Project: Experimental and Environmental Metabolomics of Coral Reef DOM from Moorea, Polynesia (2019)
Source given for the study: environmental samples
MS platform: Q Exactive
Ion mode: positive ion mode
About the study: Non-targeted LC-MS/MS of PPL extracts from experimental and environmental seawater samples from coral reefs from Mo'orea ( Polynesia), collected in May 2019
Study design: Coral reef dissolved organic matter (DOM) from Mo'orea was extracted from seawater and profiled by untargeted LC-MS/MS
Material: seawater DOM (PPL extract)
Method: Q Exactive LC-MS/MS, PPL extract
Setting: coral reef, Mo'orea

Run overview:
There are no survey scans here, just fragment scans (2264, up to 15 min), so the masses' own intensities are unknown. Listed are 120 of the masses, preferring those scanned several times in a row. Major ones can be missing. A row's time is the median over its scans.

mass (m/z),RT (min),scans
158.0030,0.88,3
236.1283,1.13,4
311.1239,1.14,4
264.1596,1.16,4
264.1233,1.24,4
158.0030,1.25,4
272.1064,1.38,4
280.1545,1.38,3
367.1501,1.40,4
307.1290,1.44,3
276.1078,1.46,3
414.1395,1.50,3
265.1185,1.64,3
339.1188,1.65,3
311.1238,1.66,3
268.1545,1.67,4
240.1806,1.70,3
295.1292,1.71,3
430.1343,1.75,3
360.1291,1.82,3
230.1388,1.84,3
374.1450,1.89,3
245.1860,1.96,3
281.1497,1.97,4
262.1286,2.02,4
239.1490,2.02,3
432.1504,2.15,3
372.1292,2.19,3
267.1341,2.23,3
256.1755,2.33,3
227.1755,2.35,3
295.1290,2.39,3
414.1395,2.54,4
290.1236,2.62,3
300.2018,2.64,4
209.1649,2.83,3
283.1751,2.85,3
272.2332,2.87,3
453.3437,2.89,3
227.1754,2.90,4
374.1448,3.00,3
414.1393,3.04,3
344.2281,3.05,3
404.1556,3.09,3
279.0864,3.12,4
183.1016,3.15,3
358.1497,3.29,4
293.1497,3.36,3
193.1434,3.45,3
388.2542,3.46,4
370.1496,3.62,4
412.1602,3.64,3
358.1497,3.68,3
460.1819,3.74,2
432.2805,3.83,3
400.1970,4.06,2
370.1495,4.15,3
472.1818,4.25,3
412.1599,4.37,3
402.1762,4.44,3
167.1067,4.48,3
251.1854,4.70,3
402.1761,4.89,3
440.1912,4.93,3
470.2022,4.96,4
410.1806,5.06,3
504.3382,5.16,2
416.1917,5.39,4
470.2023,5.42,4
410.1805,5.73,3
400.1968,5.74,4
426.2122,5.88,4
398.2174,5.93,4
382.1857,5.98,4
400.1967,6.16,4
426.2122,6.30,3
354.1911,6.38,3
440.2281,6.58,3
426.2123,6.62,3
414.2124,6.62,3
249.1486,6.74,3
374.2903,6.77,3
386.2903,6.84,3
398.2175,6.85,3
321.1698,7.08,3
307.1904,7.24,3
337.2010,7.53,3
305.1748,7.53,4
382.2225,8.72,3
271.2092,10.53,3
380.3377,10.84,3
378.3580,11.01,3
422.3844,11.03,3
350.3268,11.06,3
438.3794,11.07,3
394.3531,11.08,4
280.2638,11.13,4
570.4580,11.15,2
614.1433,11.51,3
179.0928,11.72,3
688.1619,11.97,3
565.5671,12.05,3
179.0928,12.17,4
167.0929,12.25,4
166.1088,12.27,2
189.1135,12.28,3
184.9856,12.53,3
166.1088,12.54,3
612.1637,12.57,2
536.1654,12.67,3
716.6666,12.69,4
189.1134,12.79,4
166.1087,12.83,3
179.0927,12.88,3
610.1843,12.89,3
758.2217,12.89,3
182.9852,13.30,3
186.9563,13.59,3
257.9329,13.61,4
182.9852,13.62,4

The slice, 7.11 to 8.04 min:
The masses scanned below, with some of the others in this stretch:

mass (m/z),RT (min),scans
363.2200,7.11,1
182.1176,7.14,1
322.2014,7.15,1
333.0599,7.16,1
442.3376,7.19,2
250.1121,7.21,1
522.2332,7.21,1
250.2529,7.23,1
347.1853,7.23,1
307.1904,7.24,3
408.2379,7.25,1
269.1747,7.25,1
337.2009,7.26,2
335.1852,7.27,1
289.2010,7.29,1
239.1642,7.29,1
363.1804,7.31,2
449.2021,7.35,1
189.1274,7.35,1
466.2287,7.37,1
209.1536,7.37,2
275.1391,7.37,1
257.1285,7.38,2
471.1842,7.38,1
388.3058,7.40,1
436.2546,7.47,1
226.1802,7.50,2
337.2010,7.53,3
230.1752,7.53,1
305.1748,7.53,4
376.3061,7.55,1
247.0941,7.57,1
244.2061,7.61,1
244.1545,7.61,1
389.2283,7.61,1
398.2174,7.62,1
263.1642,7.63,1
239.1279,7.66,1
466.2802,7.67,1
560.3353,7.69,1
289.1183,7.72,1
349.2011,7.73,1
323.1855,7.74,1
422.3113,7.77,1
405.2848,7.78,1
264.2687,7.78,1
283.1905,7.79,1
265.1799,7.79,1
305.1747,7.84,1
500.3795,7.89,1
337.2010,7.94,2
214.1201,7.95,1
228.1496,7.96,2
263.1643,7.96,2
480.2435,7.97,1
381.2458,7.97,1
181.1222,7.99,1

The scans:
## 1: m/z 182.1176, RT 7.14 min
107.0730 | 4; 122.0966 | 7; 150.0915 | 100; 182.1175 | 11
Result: Ion C10H16NO2+, likely [M+H]+ of C10H15NO2; structure open. Likely class: Pyridines and derivatives.
Peak formulas, by exact mass:
  122.0966 C8H12N+ (C2H4O2 lost)
  150.0915 C9H12NO+ (CH4O lost)
  182.1175 precursor

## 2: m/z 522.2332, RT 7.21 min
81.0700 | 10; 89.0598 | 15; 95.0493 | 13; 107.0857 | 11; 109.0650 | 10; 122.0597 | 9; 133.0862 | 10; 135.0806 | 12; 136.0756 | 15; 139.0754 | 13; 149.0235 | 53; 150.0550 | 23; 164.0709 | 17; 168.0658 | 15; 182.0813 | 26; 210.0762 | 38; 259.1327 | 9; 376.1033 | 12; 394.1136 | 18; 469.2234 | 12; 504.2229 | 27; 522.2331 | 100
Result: Ion formula probably C26H36NO10+.
Peak formulas, by exact mass:
  81.0700 C6H9+
  89.0598 C4H9O2+
  95.0493 C6H7O+
  107.0857 C8H11+
  109.0650 C7H9O+
  122.0597 C7H8NO+
  133.0862 C6H13O3+
  135.0806 C9H11O+
  136.0756 C8H10NO+
  139.0754 C8H11O2+
  149.0235 C8H5O3+
  150.0550 C8H8NO2+
  164.0709 C9H10NO2+
  168.0658 C8H10NO3+
  182.0813 C9H12NO3+
  210.0762 C10H12NO4+
  259.1327 C16H19O3+
  376.1033 C18H18NO8+ (C8H18O2 lost)
  394.1136 C18H20NO9+ (C8H16O lost)
  504.2229 C26H34NO9+ (H2O lost)
  522.2331 precursor

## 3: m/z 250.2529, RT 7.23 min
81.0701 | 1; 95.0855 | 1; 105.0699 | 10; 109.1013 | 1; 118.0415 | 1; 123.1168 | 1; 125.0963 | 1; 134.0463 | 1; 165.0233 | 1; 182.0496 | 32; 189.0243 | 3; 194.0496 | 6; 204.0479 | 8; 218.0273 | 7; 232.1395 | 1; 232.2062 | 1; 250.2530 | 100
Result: Ion formula probably C17H32N+. This scan alone may not settle the call.

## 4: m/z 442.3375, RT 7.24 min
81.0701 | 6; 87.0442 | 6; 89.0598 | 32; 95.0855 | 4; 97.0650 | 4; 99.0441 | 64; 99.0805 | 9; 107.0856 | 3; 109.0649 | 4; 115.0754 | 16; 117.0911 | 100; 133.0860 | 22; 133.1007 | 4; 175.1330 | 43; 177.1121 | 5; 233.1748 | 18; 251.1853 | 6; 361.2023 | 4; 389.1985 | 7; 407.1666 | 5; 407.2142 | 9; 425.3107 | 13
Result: [M+NH4]+ of C21H44O8; a weak lead is PPG (7), CC(O)COC(C)COC(C)COC(C)COC(C)COC(C)COC(C)CO or something close to it.
Peak formulas, by exact mass:
  81.0701 C6H9+
  87.0442 C4H7O2+
  89.0598 C4H9O2+
  97.0650 C6H9O+
  99.0441 C5H7O2+
  99.0805 C6H11O+
  115.0754 C6H11O2+
  117.0911 C6H13O2+
  133.0860 C6H13O3+
  175.1330 C9H19O3+
  177.1121 C8H17O4+
  233.1748 C12H25O4+
  251.1853 C12H27O5+ (C9H21NO3 lost)
  425.3107 C21H45O8+ (NH3 lost)

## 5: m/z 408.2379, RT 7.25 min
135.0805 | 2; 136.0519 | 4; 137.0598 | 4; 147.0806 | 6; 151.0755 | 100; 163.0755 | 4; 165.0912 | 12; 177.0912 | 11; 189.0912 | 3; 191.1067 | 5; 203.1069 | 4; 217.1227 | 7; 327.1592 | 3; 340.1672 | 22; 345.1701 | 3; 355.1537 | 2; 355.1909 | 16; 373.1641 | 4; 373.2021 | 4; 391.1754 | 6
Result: Tentatively 2,3-bis[(3,4-dimethoxyphenyl)methyl]butane-1,4-diol, COc1ccc(CC(CO)C(CO)Cc2ccc(OC)c(OC)c2)cc1OC (C22H30O6, [M+NH4]+). Likely class: Dibenzylbutane lignans.
Ranked candidates for C22H30O6 [M+NH4]+:
  2,3-bis[(3,4-dimethoxyphenyl)methyl]butane-1,4-diol, COc1ccc(CC(CO)C(CO)Cc2ccc(OC)c(OC)c2)cc1OC, p=0.52
  none of these, p=0.48
Peak formulas, by exact mass:
  147.0806 C10H11O+
  151.0755 C9H11O2+
  165.0912 C10H13O2+
  177.0912 C11H13O2+
  191.1067 C12H15O2+
  217.1227 C14H17O2+ (C8H17NO4 lost)
  340.1672 C21H24O4+•
  355.1909 C22H27O4+ (2 H2O + NH3 lost)

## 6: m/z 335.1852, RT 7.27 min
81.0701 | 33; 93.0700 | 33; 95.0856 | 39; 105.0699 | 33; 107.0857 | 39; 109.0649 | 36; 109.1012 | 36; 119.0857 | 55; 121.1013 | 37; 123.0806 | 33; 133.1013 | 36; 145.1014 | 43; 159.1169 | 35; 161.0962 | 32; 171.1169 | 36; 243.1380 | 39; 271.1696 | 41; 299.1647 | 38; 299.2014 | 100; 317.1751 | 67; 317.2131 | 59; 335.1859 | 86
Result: The ion is C19H27O5+.
Peak formulas, by exact mass:
  81.0701 C6H9+
  93.0700 C7H9+
  95.0856 C7H11+
  105.0699 C8H9+
  107.0857 C8H11+
  109.0649 C7H9O+
  109.1012 C8H13+
  119.0857 C9H11+
  121.1013 C9H13+
  123.0806 C8H11O+
  133.1013 C10H13+
  145.1014 C11H13+ (C8H14O5 lost)
  159.1169 C12H15+ (C7H12O5 lost)
  161.0962 C11H13O+ (C8H14O4 lost)
  171.1169 C13H15+ (C6H12O5 lost)
  243.1380 C16H19O2+ (C3H8O3 lost)
  271.1696 C18H23O2+ (CH2O2 + H2O lost)
  299.1647 C19H23O3+ (2 H2O lost)
  317.1751 C19H25O4+ (H2O lost)
  335.1859 precursor

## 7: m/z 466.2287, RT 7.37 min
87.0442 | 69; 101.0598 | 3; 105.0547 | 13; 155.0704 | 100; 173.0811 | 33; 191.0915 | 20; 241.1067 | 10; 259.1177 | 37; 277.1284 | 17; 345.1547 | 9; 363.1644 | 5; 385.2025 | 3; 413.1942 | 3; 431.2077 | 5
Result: [M+NH4]+ of C20H32O11, probably CC(O)CC(=O)OC(C)CC(=O)OC(C)CC(=O)OC(C)CC(=O)OC(C)CC(=O)O. Likely class: Carboxylic acids and derivatives.
Ranked candidates for C20H32O11 [M+NH4]+:
  CC(O)CC(=O)OC(C)CC(=O)OC(C)CC(=O)OC(C)CC(=O)OC(C)CC(=O)O, p=0.73
  none of these, p=0.27
Peak formulas, by exact mass:
  87.0442 C4H7O2+
  105.0547 C4H9O3+
  155.0704 C8H11O3+
  173.0811 C8H13O4+
  191.0915 C8H15O5+
  241.1067 C12H17O5+
  259.1177 C12H19O6+
  277.1284 C12H21O7+ (C8H15NO4 lost)
  345.1547 C16H25O8+ (C4H11NO3 lost)
  363.1644 C16H27O9+ (C4H9NO2 lost)

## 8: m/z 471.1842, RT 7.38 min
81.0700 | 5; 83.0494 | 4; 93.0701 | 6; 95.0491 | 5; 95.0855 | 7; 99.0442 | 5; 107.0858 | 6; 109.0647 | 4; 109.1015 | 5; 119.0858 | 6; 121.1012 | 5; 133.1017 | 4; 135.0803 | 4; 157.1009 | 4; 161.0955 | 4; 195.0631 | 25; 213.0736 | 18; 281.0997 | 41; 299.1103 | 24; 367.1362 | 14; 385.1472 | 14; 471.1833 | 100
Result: Elutes with scan 7, and the two masses fit one molecule, C20H32O11, as [M+NH4]+ there and [M+Na]+ here. So this ion is probably C20H32NaO11+.
Ranked candidates for C20H32O11 [M+Na]+:
  CC(O)CC(=O)OC(C)CC(=O)OC(C)CC(=O)OC(C)CC(=O)OC(C)CC(=O)O, p=0.34
  COCOC(C=CC(=O)O)C(C)OC(=O)C=CC(OCOC)C(C)OC(=O)CC(C)O, p=0.03
  none of these, p=0.63
Peak formulas, by exact mass:
  81.0700 C6H9+
  83.0494 C5H7O+
  93.0701 C7H9+
  95.0491 C6H7O+
  95.0855 C7H11+
  99.0442 C5H7O2+
  107.0858 C8H11+
  109.0647 C7H9O+
  109.1015 C8H13+
  119.0858 C9H11+
  121.1012 C9H13+
  133.1017 C10H13+
  135.0803 C9H11O+
  157.1009 C12H13+
  161.0955 C11H13O+
  195.0631 C8H12NaO4+
  213.0736 C8H14NaO5+
  281.0997 C12H18NaO6+ (C8H14O5 lost)
  299.1103 C12H20NaO7+ (C8H12O4 lost)
  367.1362 C16H24NaO8+ (C4H8O3 lost)
  385.1472 C16H26NaO9+ (C4H6O2 lost)
  471.1833 precursor

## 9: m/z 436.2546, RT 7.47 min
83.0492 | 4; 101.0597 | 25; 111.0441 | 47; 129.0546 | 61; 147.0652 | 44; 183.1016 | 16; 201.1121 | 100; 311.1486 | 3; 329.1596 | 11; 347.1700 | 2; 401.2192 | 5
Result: Tentatively (AA-BD)2 linear, O=C(O)CCCCC(=O)OCCCCOC(=O)CCCCC(=O)OCCCCO (C20H34O9, [M+NH4]+). Likely class: Hydroxy acids and derivatives.
Ranked candidates for C20H34O9 [M+NH4]+:
  (AA-BD)2 linear, O=C(O)CCCCC(=O)OCCCCOC(=O)CCCCC(=O)OCCCCO, p=0.63
  none of these, p=0.37
Peak formulas, by exact mass:
  83.0492 C5H7O+
  101.0597 C5H9O2+
  111.0441 C6H7O2+
  129.0546 C6H9O3+
  147.0652 C6H11O4+
  183.1016 C10H15O3+
  201.1121 C10H17O4+

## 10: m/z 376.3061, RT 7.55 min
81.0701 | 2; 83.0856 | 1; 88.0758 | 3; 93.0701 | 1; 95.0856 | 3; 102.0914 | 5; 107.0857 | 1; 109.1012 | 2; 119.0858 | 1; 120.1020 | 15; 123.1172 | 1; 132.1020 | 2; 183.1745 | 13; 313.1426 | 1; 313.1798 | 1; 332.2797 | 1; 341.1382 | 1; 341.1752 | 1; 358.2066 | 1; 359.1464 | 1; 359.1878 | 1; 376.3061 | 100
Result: Ion C20H42NO5+, likely [M]+ of C20H42NO5; structure open.
Peak formulas, by exact mass:
  81.0701 C6H9+
  83.0856 C6H11+
  88.0758 C4H10NO+
  93.0701 C7H9+
  95.0856 C7H11+
  102.0914 C5H12NO+
  107.0857 C8H11+
  109.1012 C8H13+
  120.1020 C5H14NO2+
  123.1172 C9H15+
  132.1020 C6H14NO2+
  183.1745 C12H23O+ (C8H19NO4 lost)
  332.2797 C18H38NO4+ (C2H4O lost)
  376.3061 precursor

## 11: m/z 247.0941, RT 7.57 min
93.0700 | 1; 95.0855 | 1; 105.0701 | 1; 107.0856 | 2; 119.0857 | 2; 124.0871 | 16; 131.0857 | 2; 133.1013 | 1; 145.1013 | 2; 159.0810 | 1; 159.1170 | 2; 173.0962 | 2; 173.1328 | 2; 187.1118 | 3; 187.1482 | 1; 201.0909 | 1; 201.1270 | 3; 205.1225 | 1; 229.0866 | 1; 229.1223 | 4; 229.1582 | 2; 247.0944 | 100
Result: Ion C12H16NaO4+, likely [M+Na]+ of C12H16O4; structure open.

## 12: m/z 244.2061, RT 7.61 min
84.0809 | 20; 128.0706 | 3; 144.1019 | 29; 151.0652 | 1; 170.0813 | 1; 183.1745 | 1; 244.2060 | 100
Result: By mass alone: 84.0809 C5H10N+. Possible markers: 84.0809 (lysine or pipecolate immonium). No confident formula. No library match.

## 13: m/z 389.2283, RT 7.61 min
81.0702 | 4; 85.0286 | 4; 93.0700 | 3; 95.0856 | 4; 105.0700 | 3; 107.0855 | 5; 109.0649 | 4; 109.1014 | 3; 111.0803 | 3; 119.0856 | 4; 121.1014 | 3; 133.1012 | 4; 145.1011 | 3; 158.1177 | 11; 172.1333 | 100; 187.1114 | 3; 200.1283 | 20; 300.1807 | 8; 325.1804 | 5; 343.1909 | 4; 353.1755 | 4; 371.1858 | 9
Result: Ion formula probably C18H33N2O7+.
Peak formulas, by exact mass:
  85.0286 C4H5O2+
  95.0856 C7H11+
  107.0855 C8H11+
  158.1177 C8H16NO2+
  172.1333 C9H18NO2+
  200.1283 C10H18NO3+ (C8H15NO4 lost)
  300.1807 C15H26NO5+ (C3H7NO2 lost)

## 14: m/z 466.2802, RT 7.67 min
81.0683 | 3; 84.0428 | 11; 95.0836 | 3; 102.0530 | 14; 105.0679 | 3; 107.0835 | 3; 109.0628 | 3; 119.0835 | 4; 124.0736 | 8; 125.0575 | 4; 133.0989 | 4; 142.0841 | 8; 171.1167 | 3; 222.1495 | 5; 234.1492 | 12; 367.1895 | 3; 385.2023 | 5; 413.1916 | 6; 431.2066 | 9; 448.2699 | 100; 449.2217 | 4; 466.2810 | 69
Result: The ion is C25H40NO7+. This scan alone may not settle the call.
Peak formulas, by exact mass:
  222.1495 C13H20NO2+
  234.1492 C14H20NO2+
  385.2023 C23H29O5+
  448.2699 C25H38NO6+ (H2O lost)
  466.2810 precursor

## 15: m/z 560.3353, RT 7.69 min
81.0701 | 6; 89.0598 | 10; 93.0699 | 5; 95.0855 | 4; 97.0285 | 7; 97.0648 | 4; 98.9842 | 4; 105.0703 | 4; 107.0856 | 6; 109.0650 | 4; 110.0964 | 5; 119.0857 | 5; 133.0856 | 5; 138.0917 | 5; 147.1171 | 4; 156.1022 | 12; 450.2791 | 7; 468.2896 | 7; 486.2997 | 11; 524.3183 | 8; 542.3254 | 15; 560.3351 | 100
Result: Mass differences fit H2O to 542.3254. By mass alone: 156.1022 C8H14NO2+, 147.1171 C11H15+, 138.0917 C8H12NO+, 133.0856 C6H13O3+, 119.0857 C9H11+, 110.0964 C7H12N+, 109.0650 C7H9O+, 107.0856 C8H11+, 105.0703 C8H9+, 97.0648 C6H9O+, 97.0285 C5H5O2+, 95.0855 C7H11+, 93.0699 C7H9+, 89.0598 C4H9O2+, 81.0701 C6H9+. Possible markers: 133.0856 (polyethylene glycol unit), 89.0598 (polyethylene glycol unit). No confident formula. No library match.

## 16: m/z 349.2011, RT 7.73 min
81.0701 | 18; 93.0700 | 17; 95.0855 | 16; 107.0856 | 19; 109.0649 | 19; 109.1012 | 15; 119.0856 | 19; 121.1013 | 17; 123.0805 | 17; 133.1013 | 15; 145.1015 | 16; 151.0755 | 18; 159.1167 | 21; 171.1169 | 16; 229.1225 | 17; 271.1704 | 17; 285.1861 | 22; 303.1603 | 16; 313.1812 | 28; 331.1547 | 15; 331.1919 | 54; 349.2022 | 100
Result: Ion C20H29O5+, likely [M+H]+ of C20H28O5; structure open.
Peak formulas, by exact mass:
  81.0701 C6H9+
  93.0700 C7H9+
  95.0855 C7H11+
  107.0856 C8H11+
  109.0649 C7H9O+
  109.1012 C8H13+
  119.0856 C9H11+
  121.1013 C9H13+
  123.0805 C8H11O+
  133.1013 C10H13+
  145.1015 C11H13+
  151.0755 C9H11O2+ (C11H18O3 lost)
  159.1167 C12H15+ (C8H14O5 lost)
  171.1169 C13H15+ (C7H14O5 lost)
  229.1225 C15H17O2+ (C5H12O3 lost)
  271.1704 C18H23O2+ (C2H6O3 lost)
  285.1861 C19H25O2+ (CH2O2 + H2O lost)
  303.1603 C18H23O4+ (C2H6O lost)
  349.2022 precursor

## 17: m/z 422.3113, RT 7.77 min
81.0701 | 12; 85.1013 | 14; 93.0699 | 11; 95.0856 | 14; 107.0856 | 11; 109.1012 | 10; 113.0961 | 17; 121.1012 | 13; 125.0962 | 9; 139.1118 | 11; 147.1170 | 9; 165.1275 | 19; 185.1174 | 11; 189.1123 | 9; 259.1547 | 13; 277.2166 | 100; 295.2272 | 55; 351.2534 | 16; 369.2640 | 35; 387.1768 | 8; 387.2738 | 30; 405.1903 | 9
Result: A weak lead: MG 18:1;O3, C21H40O7, [M+NH4]+.
Peak formulas, by exact mass:
  81.0701 C6H9+
  85.1013 C6H13+
  93.0699 C7H9+
  95.0856 C7H11+
  107.0856 C8H11+
  109.1012 C8H13+
  113.0961 C7H13O+
  121.1012 C9H13+
  125.0962 C8H13O+
  139.1118 C9H15O+
  147.1170 C11H15+
  165.1275 C11H17O+
  185.1174 C10H17O3+
  189.1123 C9H17O4+
  277.2166 C18H29O2+
  295.2272 C18H31O3+
  351.2534 C21H35O4+
  369.2640 C21H37O5+ (2 H2O + NH3 lost)
  387.2738 C21H39O6+ (H2O + NH3 lost)

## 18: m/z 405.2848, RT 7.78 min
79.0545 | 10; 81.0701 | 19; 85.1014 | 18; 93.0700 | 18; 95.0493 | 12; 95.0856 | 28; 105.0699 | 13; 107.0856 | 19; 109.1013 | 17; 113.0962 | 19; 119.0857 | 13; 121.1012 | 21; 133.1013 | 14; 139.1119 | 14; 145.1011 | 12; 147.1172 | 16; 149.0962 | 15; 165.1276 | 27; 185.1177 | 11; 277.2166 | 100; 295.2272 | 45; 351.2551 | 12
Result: Comes out with scan 17, and the two masses fit one molecule, C21H40O7, as [M+NH4]+ there and [M+H]+ here. A weak lead: MG 18:1;O3, C21H40O7, [M+H]+.
Peak formulas, by exact mass:
  79.0545 C6H7+
  81.0701 C6H9+
  85.1014 C6H13+
  93.0700 C7H9+
  95.0493 C6H7O+
  95.0856 C7H11+
  105.0699 C8H9+
  107.0856 C8H11+
  109.1013 C8H13+
  113.0962 C7H13O+
  119.0857 C9H11+
  121.1012 C9H13+
  133.1013 C10H13+
  139.1119 C9H15O+
  145.1011 C11H13+
  147.1172 C11H15+
  149.0962 C10H13O+
  165.1276 C11H17O+
  185.1177 C10H17O3+
  277.2166 C18H29O2+
  295.2272 C18H31O3+

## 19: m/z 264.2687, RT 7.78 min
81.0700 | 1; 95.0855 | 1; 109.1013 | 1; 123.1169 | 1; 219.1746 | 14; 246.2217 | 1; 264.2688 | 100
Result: Ion formula probably C18H34N+. This ion alone may not settle the call.

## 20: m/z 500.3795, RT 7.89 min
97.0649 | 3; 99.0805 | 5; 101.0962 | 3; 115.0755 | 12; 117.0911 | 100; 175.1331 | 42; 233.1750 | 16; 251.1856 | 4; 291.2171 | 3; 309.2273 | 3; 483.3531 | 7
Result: [M+NH4]+ of C24H50O9, probably PPG (8), CC(O)COC(C)COC(C)COC(C)COC(C)COC(C)COC(C)COC(C)CO. Likely class: Organooxygen compounds.
Ranked candidates for C24H50O9 [M+NH4]+:
  PPG (8), CC(O)COC(C)COC(C)COC(C)COC(C)COC(C)COC(C)COC(C)CO, p=0.77
  OCCCOCCCOCCCOCCCOCCCOCCCOCCCOCCCO, p=0.05
  CC(O)COC(C)COC(C)COC(C)COCC(C)OCC(C)OCC(C)OCC(C)O, p=0.04
  none of these, p=0.14
Peak formulas, by exact mass:
  99.0805 C6H11O+
  115.0755 C6H11O2+
  117.0911 C6H13O2+
  175.1331 C9H19O3+
  233.1750 C12H25O4+
  483.3531 C24H51O9+ (NH3 lost)

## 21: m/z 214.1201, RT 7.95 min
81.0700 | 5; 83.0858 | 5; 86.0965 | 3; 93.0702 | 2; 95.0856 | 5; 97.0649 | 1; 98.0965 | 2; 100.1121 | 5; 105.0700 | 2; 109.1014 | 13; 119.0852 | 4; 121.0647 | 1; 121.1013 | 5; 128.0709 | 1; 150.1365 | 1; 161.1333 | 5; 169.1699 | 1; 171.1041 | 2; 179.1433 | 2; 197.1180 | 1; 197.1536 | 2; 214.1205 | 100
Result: Ion formula probably C12H17NNaO+. This scan alone may not settle the call.
Peak formulas, by exact mass:
  81.0700 C6H9+ (C6H8NNaO lost)
  83.0858 C6H11+ (C6H6NNaO lost)
  86.0965 C5H12N+ (C7H5NaO lost)
  93.0702 C7H9+ (C5H8NNaO lost)
  95.0856 C7H11+ (C5H6NNaO lost)
  97.0649 C6H9O+ (C6H8NNa lost)
  98.0965 C6H12N+ (C6H5NaO lost)
  100.1121 C6H14N+ (C6H3NaO lost)
  105.0700 C8H9+ (C4H8NNaO lost)
  109.1014 C8H13+ (C4H4NNaO lost)
  119.0852 C9H11+ (C3H6NNaO lost)
  121.0647 C8H9O+ (C4H8NNa lost)
  121.1013 C9H13+ (C3H4NNaO lost)
  161.1333 C12H17+ (NNaO lost)
  197.1180 C12H16NNa+•
  214.1205 precursor

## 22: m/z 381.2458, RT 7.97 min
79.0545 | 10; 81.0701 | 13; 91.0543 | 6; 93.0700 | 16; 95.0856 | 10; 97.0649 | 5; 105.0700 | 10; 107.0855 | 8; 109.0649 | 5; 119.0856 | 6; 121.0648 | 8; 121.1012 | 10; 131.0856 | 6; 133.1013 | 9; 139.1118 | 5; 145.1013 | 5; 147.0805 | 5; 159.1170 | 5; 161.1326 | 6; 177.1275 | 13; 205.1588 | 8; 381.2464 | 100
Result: Ranked ion formulas (unconfirmed): C22H37O3S+ 0.53. If C22H37O3S+: peaks explained: 205.1588 C14H21O+, 177.1275 C12H17O+, 161.1326 C12H17+, 159.1170 C12H15+, 147.0805 C10H11O+, 145.1013 C11H13+, 139.1118 C9H15O+, 133.1013 C10H13+, 131.0856 C10H11+, 121.1012 C9H13+, 121.0648 C8H9O+, 119.0856 C9H11+, 109.0649 C7H9O+, 107.0855 C8H11+, 105.0700 C8H9+, 97.0649 C6H9O+, 95.0856 C7H11+, 93.0700 C7H9+, 91.0543 C7H7+, 81.0701 C6H9+, 79.0545 C6H7+. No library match.

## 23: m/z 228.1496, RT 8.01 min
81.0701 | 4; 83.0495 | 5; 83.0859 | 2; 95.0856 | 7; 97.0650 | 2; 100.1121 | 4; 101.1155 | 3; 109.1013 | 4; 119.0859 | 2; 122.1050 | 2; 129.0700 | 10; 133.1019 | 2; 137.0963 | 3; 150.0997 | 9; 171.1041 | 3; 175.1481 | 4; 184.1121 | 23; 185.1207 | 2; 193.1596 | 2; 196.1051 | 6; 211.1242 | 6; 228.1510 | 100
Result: Ion formula probably C14H18N3+.
Peak formulas, by exact mass:
  81.0701 C6H9+ (C8H9N3 lost)
  83.0859 C6H11+ (C8H7N3 lost)
  95.0856 C7H11+ (C7H7N3 lost)
  100.1121 C6H14N+ (C8H4N2 lost)
  109.1013 C8H13+ (C6H5N3 lost)
  119.0859 C9H11+ (C5H7N3 lost)
  129.0700 C10H9+ (C4H9N3 lost)
  133.1019 C10H13+ (C4H5N3 lost)
  171.1041 C12H13N+•
  184.1121 C13H14N+ (CH4N2 lost)
  228.1510 precursor

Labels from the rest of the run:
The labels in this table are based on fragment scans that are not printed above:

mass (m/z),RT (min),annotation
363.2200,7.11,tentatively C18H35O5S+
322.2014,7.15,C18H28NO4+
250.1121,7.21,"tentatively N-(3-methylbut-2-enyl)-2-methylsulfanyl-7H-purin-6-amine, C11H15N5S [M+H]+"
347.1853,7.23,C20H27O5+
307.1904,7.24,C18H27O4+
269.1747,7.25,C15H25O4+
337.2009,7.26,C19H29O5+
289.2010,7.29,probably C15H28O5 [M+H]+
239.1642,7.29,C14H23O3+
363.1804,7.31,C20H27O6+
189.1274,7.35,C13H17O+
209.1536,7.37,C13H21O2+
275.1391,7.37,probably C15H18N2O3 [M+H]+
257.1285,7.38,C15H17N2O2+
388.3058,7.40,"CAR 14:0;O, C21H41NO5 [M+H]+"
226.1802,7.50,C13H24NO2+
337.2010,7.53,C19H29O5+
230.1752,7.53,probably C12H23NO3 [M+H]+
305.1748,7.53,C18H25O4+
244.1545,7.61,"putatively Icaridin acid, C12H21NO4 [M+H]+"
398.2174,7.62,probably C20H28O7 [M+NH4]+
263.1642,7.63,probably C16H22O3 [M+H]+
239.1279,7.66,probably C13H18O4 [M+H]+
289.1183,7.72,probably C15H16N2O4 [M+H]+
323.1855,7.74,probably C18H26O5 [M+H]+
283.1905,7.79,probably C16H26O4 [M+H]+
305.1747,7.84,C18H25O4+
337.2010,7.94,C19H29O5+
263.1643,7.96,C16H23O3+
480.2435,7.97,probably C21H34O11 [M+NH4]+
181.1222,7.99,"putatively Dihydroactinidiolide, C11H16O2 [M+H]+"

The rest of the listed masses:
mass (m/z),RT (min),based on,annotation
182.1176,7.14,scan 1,probably C10H15NO2 [M+H]+
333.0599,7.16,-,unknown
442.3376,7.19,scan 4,"tentatively PPG (7) or an isomer, C21H44O8 [M+NH4]+, usually a lab contaminant"
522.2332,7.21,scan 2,tentatively C26H36NO10+
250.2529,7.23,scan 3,tentatively C17H32N+
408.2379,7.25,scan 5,"tentatively 2,3-bis[(3,4-dimethoxyphenyl)methyl]butane-1,4-diol, C22H30O6 [M+NH4]+"
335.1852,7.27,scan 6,C19H27O5+
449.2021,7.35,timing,probably [M+H]+ of the molecule that gives 466.2287 (C20H32O11)
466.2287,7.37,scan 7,"likely CC(O)CC(=O)OC(C)CC(=O)OC(C)CC(=O)OC(C)CC(=O)OC(C)CC(=O)O, C20H32O11 [M+NH4]+"
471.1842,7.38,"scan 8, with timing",probably [M+Na]+ of the molecule that gives 466.2287 (C20H32O11)
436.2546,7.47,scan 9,"tentatively (AA-BD)2 linear, C20H34O9 [M+NH4]+, usually a lab contaminant"
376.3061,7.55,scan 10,probably C20H42NO5 [M]+
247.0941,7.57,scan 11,probably C12H16O4 [M+Na]+
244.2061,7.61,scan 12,unknown
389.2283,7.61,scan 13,tentatively C18H33N2O7+
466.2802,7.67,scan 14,probably C25H40NO7+
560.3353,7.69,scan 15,unknown
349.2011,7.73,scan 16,probably C20H28O5 [M+H]+
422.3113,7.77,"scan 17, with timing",probably [M+NH4]+ of the molecule that gives 405.2848 (tentatively MG 18:1;O3)
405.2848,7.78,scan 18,"tentatively MG 18:1;O3, C21H40O7 [M+H]+"
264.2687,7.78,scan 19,tentatively C18H34N+
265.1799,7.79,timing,probably [M+H-H2O]+ of the molecule that gives 283.1905 (C16H26O4)
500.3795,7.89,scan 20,"likely PPG (8), C24H50O9 [M+NH4]+, usually a lab contaminant"
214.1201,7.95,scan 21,tentatively C12H17NNaO+
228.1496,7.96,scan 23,tentatively C14H18N3+
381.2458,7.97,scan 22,unknown

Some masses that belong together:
- At 7.37 min, 3 masses probably come from one molecule, likely CC(O)CC(=O)OC(C)CC(=O)OC(C)CC(=O)OC(C)CC(=O)OC(C)CC(=O)O (C20H32O11): 466.2287 [M+NH4]+, 449.2021 [M+H]+ and 471.1842 [M+Na]+.
- At 7.78 min, 2 masses probably come from one molecule, tentatively MG 18:1;O3 (C21H40O7): 405.2848 [M+H]+ and 422.3113 [M+NH4]+.
- At 7.79 min, 2 masses probably come from one molecule, C16H26O4: 283.1905 [M+H]+ and 265.1799 [M+H-H2O]+.